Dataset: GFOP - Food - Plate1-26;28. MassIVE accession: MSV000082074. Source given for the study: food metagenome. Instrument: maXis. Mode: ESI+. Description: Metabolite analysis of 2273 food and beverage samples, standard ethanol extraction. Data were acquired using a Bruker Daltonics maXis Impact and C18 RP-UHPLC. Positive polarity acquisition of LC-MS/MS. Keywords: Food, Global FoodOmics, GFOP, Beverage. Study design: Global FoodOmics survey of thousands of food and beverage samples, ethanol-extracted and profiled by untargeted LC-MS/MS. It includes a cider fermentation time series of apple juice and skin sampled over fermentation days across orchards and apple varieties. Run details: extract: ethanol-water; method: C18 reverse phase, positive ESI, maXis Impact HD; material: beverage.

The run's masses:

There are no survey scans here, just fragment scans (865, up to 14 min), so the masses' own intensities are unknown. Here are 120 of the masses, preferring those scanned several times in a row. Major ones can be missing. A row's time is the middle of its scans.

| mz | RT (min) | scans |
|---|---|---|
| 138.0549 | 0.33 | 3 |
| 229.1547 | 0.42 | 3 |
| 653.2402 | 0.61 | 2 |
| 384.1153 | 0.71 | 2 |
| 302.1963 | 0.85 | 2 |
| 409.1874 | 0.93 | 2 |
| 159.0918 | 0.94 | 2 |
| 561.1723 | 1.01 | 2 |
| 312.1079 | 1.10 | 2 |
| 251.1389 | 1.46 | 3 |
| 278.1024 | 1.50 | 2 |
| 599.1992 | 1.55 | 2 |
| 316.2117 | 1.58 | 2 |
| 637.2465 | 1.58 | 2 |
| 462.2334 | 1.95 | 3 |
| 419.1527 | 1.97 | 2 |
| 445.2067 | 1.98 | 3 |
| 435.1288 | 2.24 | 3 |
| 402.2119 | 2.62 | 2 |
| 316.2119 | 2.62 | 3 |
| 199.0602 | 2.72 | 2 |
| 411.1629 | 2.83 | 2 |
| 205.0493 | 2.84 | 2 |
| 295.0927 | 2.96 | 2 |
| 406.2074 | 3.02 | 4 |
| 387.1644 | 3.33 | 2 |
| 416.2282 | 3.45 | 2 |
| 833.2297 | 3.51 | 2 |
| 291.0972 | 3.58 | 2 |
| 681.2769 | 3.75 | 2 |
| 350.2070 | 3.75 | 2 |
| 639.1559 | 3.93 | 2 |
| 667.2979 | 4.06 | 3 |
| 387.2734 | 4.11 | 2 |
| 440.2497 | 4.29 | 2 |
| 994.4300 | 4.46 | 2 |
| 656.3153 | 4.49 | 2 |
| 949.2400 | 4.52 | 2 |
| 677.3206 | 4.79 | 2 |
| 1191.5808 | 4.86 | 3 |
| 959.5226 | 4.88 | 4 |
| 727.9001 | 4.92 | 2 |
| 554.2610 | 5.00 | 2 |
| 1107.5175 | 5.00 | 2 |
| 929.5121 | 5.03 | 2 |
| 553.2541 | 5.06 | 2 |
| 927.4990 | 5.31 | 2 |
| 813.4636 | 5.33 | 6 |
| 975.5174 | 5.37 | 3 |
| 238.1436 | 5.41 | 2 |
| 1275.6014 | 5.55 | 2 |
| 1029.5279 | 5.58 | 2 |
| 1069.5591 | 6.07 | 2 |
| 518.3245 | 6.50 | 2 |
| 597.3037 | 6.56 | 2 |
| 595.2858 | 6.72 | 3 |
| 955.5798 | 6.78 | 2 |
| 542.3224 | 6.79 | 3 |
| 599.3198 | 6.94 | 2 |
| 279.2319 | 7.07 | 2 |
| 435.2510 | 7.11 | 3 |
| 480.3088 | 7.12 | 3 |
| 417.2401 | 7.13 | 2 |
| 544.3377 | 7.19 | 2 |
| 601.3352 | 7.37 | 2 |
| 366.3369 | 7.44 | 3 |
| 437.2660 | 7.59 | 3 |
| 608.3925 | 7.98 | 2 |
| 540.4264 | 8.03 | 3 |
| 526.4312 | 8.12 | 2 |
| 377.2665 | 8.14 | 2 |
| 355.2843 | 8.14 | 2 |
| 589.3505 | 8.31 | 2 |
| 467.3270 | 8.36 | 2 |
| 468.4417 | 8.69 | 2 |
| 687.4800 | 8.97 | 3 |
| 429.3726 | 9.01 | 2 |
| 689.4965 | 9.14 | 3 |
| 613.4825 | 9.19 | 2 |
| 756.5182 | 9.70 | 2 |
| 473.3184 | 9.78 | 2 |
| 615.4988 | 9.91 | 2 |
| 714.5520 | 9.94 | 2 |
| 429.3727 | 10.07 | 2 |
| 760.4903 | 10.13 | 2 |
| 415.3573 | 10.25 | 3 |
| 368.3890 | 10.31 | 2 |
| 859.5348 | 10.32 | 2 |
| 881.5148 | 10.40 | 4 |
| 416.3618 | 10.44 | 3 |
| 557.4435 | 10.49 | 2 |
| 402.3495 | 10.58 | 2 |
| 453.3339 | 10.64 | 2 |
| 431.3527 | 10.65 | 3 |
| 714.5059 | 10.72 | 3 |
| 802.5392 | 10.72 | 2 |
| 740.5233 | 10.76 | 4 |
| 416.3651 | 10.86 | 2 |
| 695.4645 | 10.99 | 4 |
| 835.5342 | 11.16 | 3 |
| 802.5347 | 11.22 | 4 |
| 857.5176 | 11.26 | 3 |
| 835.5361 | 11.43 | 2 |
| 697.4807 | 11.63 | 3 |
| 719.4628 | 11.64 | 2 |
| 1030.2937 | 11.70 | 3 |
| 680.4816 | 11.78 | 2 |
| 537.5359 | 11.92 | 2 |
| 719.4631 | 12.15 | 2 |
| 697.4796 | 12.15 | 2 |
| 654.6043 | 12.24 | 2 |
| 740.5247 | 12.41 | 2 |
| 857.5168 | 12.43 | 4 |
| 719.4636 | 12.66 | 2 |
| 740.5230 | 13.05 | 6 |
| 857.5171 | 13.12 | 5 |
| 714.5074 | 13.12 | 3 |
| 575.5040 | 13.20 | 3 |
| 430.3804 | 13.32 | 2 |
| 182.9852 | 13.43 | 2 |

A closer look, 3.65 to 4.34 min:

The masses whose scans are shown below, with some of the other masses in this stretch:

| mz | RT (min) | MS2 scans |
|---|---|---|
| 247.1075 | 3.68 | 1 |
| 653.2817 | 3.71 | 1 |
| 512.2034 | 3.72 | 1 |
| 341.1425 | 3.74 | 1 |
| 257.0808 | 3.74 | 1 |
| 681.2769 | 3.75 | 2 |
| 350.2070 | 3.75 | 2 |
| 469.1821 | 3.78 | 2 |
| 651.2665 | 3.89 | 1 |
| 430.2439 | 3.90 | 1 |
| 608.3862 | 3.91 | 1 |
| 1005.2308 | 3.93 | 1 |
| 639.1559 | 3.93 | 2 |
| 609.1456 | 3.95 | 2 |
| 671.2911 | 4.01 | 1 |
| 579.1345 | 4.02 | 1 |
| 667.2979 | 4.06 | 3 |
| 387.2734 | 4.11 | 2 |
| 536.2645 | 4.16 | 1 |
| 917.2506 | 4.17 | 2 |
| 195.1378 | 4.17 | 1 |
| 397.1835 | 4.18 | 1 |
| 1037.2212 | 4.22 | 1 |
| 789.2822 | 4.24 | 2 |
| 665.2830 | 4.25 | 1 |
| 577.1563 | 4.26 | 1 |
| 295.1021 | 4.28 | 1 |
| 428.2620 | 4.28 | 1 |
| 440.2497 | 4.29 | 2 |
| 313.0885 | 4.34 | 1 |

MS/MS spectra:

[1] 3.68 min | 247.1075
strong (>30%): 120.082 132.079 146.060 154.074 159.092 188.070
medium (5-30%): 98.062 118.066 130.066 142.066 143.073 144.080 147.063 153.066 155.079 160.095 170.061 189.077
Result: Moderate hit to N-Acetyltryptophan, CC(O)=NC(Cc1c[nH]c2ccccc12)C(=O)O; C13H14N2O3 as [M+H]+. The formula is firmer than the structure. Belongs to Organic acids and derivatives > Carboxylic acids and derivatives.
Annotated peaks:
- 118.066 C8H8N+
- 130.066 C9H8N+
- 142.066 C10H8N+
- 144.080 C10H10N+
- 146.060 C9H8NO+
- 159.092 C10H11N2+ (loss of C3H4O3)
- 170.061 C11H8NO+ (loss of C2H7NO2)
- 188.070 C11H10NO2+ (loss of C2H5NO)

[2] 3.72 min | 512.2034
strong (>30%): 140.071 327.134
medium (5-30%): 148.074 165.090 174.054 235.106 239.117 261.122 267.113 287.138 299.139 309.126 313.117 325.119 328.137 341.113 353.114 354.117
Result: Low-mass fragments fit 140.071 C7H10NO2+.

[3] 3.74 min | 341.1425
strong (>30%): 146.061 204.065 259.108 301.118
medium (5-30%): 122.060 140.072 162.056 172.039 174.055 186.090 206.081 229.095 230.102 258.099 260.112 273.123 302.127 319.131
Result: Low-mass fragments fit 122.060 C7H8NO+.

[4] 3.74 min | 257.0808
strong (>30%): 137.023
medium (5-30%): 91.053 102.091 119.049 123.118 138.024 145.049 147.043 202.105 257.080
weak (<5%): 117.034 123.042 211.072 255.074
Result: Tentative composition C15H13O4+. Possibly formed in the source.
Annotated peaks:
- 91.053 C7H7+
- 119.049 C8H7O+
- 137.023 C7H5O3+
- 147.043 C9H7O2+

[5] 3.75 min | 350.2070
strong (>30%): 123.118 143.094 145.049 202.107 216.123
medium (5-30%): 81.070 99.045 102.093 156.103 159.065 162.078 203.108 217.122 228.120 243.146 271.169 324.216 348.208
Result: Tentatively Ile-Ala-Phe, CCC(C)C(N)C(=O)NC(C)C(=O)NC(Cc1ccccc1)C(=O)O or a related isomer (C18H27N3O4, [M+H]+). This scan alone may not settle the call.
Annotated peaks:
- 81.070 C6H9+
- 99.045 C5H7O2+
- 123.118 C9H15+
- 145.049 C6H9O4+
- 159.065 C7H11O4+
- 202.107 C9H16NO4+
- 216.123 C10H18NO4+
- 217.122 C14H17O2+

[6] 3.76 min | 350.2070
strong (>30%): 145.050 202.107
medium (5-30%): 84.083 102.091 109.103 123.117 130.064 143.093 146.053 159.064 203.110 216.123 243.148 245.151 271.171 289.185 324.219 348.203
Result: Tentatively Ile-Ala-Phe, CCC(C)C(N)C(=O)NC(C)C(=O)NC(Cc1ccccc1)C(=O)O or a related isomer (C18H27N3O4, [M+H]+). This scan alone may not settle the call.
Annotated peaks:
- 102.091 C5H12NO+
- 123.117 C9H15+
- 145.050 C6H9O4+
- 159.064 C7H11O4+
- 202.107 C9H16NO4+
- 216.123 C10H18NO4+

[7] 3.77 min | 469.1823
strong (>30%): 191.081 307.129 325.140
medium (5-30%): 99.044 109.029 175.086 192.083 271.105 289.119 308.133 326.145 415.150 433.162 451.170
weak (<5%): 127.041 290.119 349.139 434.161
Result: Tentative composition C21H29N2O10+.
Annotated peaks:
- 99.044 C5H7O2+
- 109.029 C6H5O2+
- 175.086 C10H11N2O+
- 191.081 C10H11N2O2+
- 289.119 C15H17N2O4+
- 307.129 C15H19N2O5+
- 325.140 C15H21N2O6+
- 349.139 C17H21N2O6+
- 415.150 C21H23N2O7+ (loss of 3 H2O)
- 433.162 C21H25N2O8+ (loss of 2 H2O)
- 451.170 C21H27N2O9+ (loss of H2O)

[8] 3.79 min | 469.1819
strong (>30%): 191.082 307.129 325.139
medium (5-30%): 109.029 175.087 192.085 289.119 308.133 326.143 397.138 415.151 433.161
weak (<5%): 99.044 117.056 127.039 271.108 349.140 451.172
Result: Tentative composition C21H29N2O10+.
Annotated peaks:
- 99.044 C5H7O2+
- 109.029 C6H5O2+
- 175.087 C10H11N2O+
- 191.082 C10H11N2O2+
- 271.108 C15H15N2O3+
- 289.119 C15H17N2O4+
- 307.129 C15H19N2O5+
- 325.139 C15H21N2O6+
- 397.138 C21H21N2O6+
- 415.151 C21H23N2O7+ (loss of 3 H2O)
- 433.161 C21H25N2O8+ (loss of 2 H2O)

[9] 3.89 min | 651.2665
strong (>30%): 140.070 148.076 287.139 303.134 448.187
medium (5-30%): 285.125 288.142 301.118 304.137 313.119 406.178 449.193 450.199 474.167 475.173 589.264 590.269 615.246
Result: Likely formula C33H38N4O10 ([M+H]+, ion C33H39N4O10+). Class: Tetrapyrroles and derivatives.
Annotated peaks:
- 140.070 C7H10NO2+
- 148.076 C9H10NO+
- 285.125 C19H15N3+•
- 287.139 C16H19N2O3+
- 301.118 C16H17N2O4+
- 303.134 C16H19N2O4+
- 313.119 C17H17N2O4+
- 448.187 C25H26N3O5+
- 449.193 C22H29N2O8+
- 450.199 C22H30N2O8+•
- 474.167 C26H24N3O6+
- 589.264 C32H37N4O7+ (loss of CH2O3)
- 615.246 C33H35N4O8+ (loss of 2 H2O)

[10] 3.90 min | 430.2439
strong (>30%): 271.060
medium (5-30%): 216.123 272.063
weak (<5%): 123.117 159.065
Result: The ion is C21H36NO8+. This scan alone may not settle the call. Some main peaks are unassigned, so the spectrum may be mixed.

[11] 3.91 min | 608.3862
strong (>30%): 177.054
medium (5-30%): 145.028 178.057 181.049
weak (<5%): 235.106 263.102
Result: [M+NH4]+ of C26H54O14; best candidate, uncertain: HO-PEG13-OH, OCCOCCOCCOCCOCCOCCOCCOCCOCCOCCOCCOCCOCCO. This scan alone may not settle the call.
Possible structures for C26H54O14 [M+NH4]+ (probability):
- HO-PEG13-OH, OCCOCCOCCOCCOCCOCCOCCOCCOCCOCCOCCOCCOCCO (0.69)
- something else (0.31)
Annotated peaks:
- 145.028 C9H5O2+
- 177.054 C10H9O3+
- 181.049 C9H9O4+

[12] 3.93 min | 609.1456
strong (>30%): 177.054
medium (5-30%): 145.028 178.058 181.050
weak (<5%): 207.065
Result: Tentative composition C27H29O16+.
Annotated peaks:
- 145.028 C9H5O2+
- 177.054 C10H9O3+
- 181.050 C9H9O4+

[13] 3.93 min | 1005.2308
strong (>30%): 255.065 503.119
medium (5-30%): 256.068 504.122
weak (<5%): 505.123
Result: The ion is C48H45O24+.
Annotated peaks:
- 255.065 C15H11O4+
- 503.119 C24H23O12+

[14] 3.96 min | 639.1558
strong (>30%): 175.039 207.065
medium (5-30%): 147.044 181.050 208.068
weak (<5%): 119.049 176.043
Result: The ion is C28H31O17+. Class: Organooxygen compounds.
Annotated peaks:
- 147.044 C9H7O2+
- 175.039 C10H7O3+
- 181.050 C9H9O4+
- 207.065 C11H11O4+

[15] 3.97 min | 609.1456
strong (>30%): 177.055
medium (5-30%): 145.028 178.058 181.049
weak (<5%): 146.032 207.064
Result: Tentative composition C27H29O16+.
Annotated peaks:
- 145.028 C9H5O2+
- 177.055 C10H9O3+
- 181.049 C9H9O4+

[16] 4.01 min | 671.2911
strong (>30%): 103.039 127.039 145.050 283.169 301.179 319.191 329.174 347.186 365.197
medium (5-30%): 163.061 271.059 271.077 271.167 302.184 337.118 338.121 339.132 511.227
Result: The ion is C32H47O15+.
Annotated peaks:
- 103.039 C4H7O3+
- 127.039 C6H7O3+
- 145.050 C6H9O4+
- 271.059 C15H11O5+
- 283.169 C19H23O2+
- 301.179 C19H25O3+
- 319.191 C19H27O4+
- 329.174 C20H25O4+
- 347.186 C20H27O5+
- 365.197 C20H29O6+

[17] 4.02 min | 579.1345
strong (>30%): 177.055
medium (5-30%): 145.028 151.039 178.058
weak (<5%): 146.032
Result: Tentative composition C26H27O15+.
Annotated peaks:
- 145.028 C9H5O2+
- 151.039 C8H7O3+
- 177.055 C10H9O3+

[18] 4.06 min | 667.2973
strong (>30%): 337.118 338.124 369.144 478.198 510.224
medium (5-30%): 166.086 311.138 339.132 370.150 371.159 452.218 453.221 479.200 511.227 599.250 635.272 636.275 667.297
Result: Likely formula C34H42N4O10 ([M+H]+, ion C34H43N4O10+). Class: Tetrapyrroles and derivatives.
Possible structures for C34H42N4O10 [M+H]+ (probability):
- COC(=O)C1C(=O)c2c([nH]c(CC3NC(=O)C(C)=C3CCO)c2C)C1c1[nH]c(CC2NC(=O)C(C(O)CO)=C2C)c(C)c1CCC(=O)O (in silico) (0.16)
- something else (0.84)
Annotated peaks:
- 166.086 C9H12NO2+
- 311.138 C18H19N2O3+
- 337.118 C19H17N2O4+
- 338.124 C16H20NO7+
- 339.132 C16H21NO7+•
- 369.144 C20H21N2O5+
- 371.159 C20H23N2O5+
- 452.218 C25H30N3O5+
- 478.198 C26H28N3O6+
- 510.224 C27H32N3O7+
- 599.250 C33H35N4O7+
- 635.272 C33H39N4O9+ (loss of CH4O)
- 667.297 C34H43N4O10+ (precursor)

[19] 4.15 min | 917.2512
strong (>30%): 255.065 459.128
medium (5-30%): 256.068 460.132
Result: The ion is C46H45O20+.
Annotated peaks:
- 255.065 C15H11O4+
- 459.128 C23H23O10+

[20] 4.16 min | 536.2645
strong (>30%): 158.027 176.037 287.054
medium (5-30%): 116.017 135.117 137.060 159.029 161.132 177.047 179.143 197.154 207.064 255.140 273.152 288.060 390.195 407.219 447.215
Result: Low-mass fragments fit 161.132 C12H17+, 135.117 C10H15+.

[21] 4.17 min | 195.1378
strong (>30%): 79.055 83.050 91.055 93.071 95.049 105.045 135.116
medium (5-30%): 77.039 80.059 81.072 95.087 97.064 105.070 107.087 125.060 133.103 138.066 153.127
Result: The ion is C12H19O2+.
Possible structures for C12H18O2 [M+H]+ (probability):
- C=C(C)C1CC=C(C)C(OC(C)=O)C1 (0.11)
- Myrtenyl acetate, CC(=O)OCC1=CCC2CC1C2(C)C (0.08)
- something else (0.81)
Annotated peaks:
- 77.039 C6H5+
- 79.055 C6H7+
- 91.055 C7H7+
- 93.071 C7H9+
- 95.049 C6H7O+
- 97.064 C6H9O+ (loss of C6H10O)
- 105.070 C8H9+ (loss of C4H10O2)
- 107.087 C8H11+ (loss of C4H8O2)
- 125.060 C7H9O2+ (loss of C5H10)
- 135.116 C10H15+ (loss of C2H4O2)
- 153.127 C10H17O+ (loss of C2H2O)

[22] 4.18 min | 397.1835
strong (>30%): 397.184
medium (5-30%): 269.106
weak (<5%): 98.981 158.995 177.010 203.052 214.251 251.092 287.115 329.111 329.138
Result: Tentative composition C18H30NaO8+. Possibly formed in the source.

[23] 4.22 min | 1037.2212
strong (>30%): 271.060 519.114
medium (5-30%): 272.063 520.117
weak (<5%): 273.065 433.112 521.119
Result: The ion is C48H45O26+.
Annotated peaks:
- 271.060 C15H11O5+
- 519.114 C24H23O13+

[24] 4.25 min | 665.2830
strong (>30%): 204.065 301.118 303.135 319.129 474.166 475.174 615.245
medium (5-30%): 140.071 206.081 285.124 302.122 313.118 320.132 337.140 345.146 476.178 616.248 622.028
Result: Likely formula C34H40N4O10 ([M+H]+, ion C34H41N4O10+). Class: Tetrapyrroles and derivatives.
Annotated peaks:
- 140.071 C7H10NO2+
- 204.065 C11H10NO3+
- 206.081 C11H12NO3+
- 285.124 C16H17N2O3+
- 301.118 C16H17N2O4+
- 303.135 C16H19N2O4+
- 313.118 C17H17N2O4+
- 319.129 C16H19N2O5+
- 337.140 C16H21N2O6+
- 345.146 C18H21N2O5+
- 474.166 C26H24N3O6+
- 475.174 C28H27O7+
- 615.245 C33H35N4O8+

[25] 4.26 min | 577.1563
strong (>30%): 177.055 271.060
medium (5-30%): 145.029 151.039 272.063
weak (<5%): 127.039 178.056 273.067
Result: The ion is C27H29O14+. Class: Flavonoids.
Annotated peaks:
- 145.029 C9H5O2+
- 151.039 C8H7O3+
- 177.055 C10H9O3+
- 271.060 C15H11O5+

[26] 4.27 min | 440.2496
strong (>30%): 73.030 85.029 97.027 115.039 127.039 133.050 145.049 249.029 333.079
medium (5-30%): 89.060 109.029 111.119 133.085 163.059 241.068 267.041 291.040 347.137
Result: Tentatively 1-Octen-3-yl primeveroside, C=CC(CCCCC)OC1OC(COC2OCC(O)C(O)C2O)C(O)C(O)C1O or a related isomer (C19H34O10, [M+NH4]+). Class: Fatty Acyls.
Annotated peaks:
- 85.029 C4H5O2+
- 89.060 C4H9O2+
- 109.029 C6H5O2+
- 115.039 C5H7O3+
- 127.039 C6H7O3+
- 133.050 C5H9O4+
- 145.049 C6H9O4+
- 163.059 C6H11O5+

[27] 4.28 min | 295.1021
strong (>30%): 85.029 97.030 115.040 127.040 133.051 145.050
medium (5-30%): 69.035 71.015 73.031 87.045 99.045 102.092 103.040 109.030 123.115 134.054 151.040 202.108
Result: Precursor loses C6H12O6 to 115.040. Low-mass fragments fit 133.051 C6H5N4+, 127.040 C6H7O3+, 115.040 C5H7O3+, 103.040 C4H7O3+.

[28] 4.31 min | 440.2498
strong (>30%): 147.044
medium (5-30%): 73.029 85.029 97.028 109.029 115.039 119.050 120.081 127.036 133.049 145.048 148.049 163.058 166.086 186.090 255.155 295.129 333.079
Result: Tentatively 1-Octen-3-yl primeveroside, C=CC(CCCCC)OC1OC(COC2OCC(O)C(O)C2O)C(O)C(O)C1O or a related isomer (C19H34O10, [M+NH4]+).
Possible structures for C19H34O10 [M+NH4]+ (probability):
- 1-Octen-3-yl primeveroside, C=CC(CCCCC)OC1OC(COC2OCC(O)C(O)C2O)C(O)C(O)C1O (0.24)
- something else (0.76)
Annotated peaks:
- 73.029 C3H5O2+
- 85.029 C4H5O2+
- 97.028 C5H5O2+
- 109.029 C6H5O2+
- 115.039 C5H7O3+
- 119.050 C8H7O+
- 133.049 C5H9O4+
- 147.044 C9H7O2+
- 166.086 C9H12NO2+

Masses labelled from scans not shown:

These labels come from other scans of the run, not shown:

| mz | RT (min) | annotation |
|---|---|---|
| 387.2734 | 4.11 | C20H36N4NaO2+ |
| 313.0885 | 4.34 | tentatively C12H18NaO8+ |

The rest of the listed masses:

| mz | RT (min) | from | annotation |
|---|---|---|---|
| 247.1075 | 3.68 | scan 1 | tentatively N-Acetyltryptophan or an isomer, C13H14N2O3 [M+H]+ |
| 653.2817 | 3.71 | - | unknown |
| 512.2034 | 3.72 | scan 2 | unknown |
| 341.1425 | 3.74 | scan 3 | unknown |
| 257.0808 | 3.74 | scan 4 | tentatively C15H13O4+ |
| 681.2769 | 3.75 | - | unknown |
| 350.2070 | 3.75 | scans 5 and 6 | tentatively Ile-Ala-Phe or an isomer, C18H27N3O4 [M+H]+ |
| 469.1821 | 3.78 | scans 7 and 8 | tentatively C21H29N2O10+ |
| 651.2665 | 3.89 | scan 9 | probably C33H38N4O10 [M+H]+ |
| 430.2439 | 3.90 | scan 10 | probably C21H36NO8+ (the spectrum may be mixed) |
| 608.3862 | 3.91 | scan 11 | tentatively HO-PEG13-OH, C26H54O14 [M+NH4]+, usually a lab contaminant |
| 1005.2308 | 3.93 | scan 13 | C48H45O24+ |
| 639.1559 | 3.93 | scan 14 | C28H31O17+ |
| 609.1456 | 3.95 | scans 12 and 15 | tentatively C27H29O16+ |
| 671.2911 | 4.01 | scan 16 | C32H47O15+ |
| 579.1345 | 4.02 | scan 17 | tentatively C26H27O15+ |
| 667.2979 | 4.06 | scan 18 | probably C34H42N4O10 [M+H]+ |
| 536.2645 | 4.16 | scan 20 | unknown |
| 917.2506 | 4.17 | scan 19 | C46H45O20+ |
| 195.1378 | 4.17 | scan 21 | C12H19O2+ |
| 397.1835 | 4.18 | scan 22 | tentatively C18H30NaO8+ |
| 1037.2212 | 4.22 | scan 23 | C48H45O26+ |
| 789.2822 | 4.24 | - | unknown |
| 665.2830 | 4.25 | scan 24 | probably C34H40N4O10 [M+H]+ |
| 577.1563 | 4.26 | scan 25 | C27H29O14+ |
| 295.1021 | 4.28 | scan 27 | unknown |
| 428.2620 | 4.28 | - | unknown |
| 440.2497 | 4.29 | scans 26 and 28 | tentatively 1-Octen-3-yl primeveroside or an isomer, C19H34O10 [M+NH4]+ |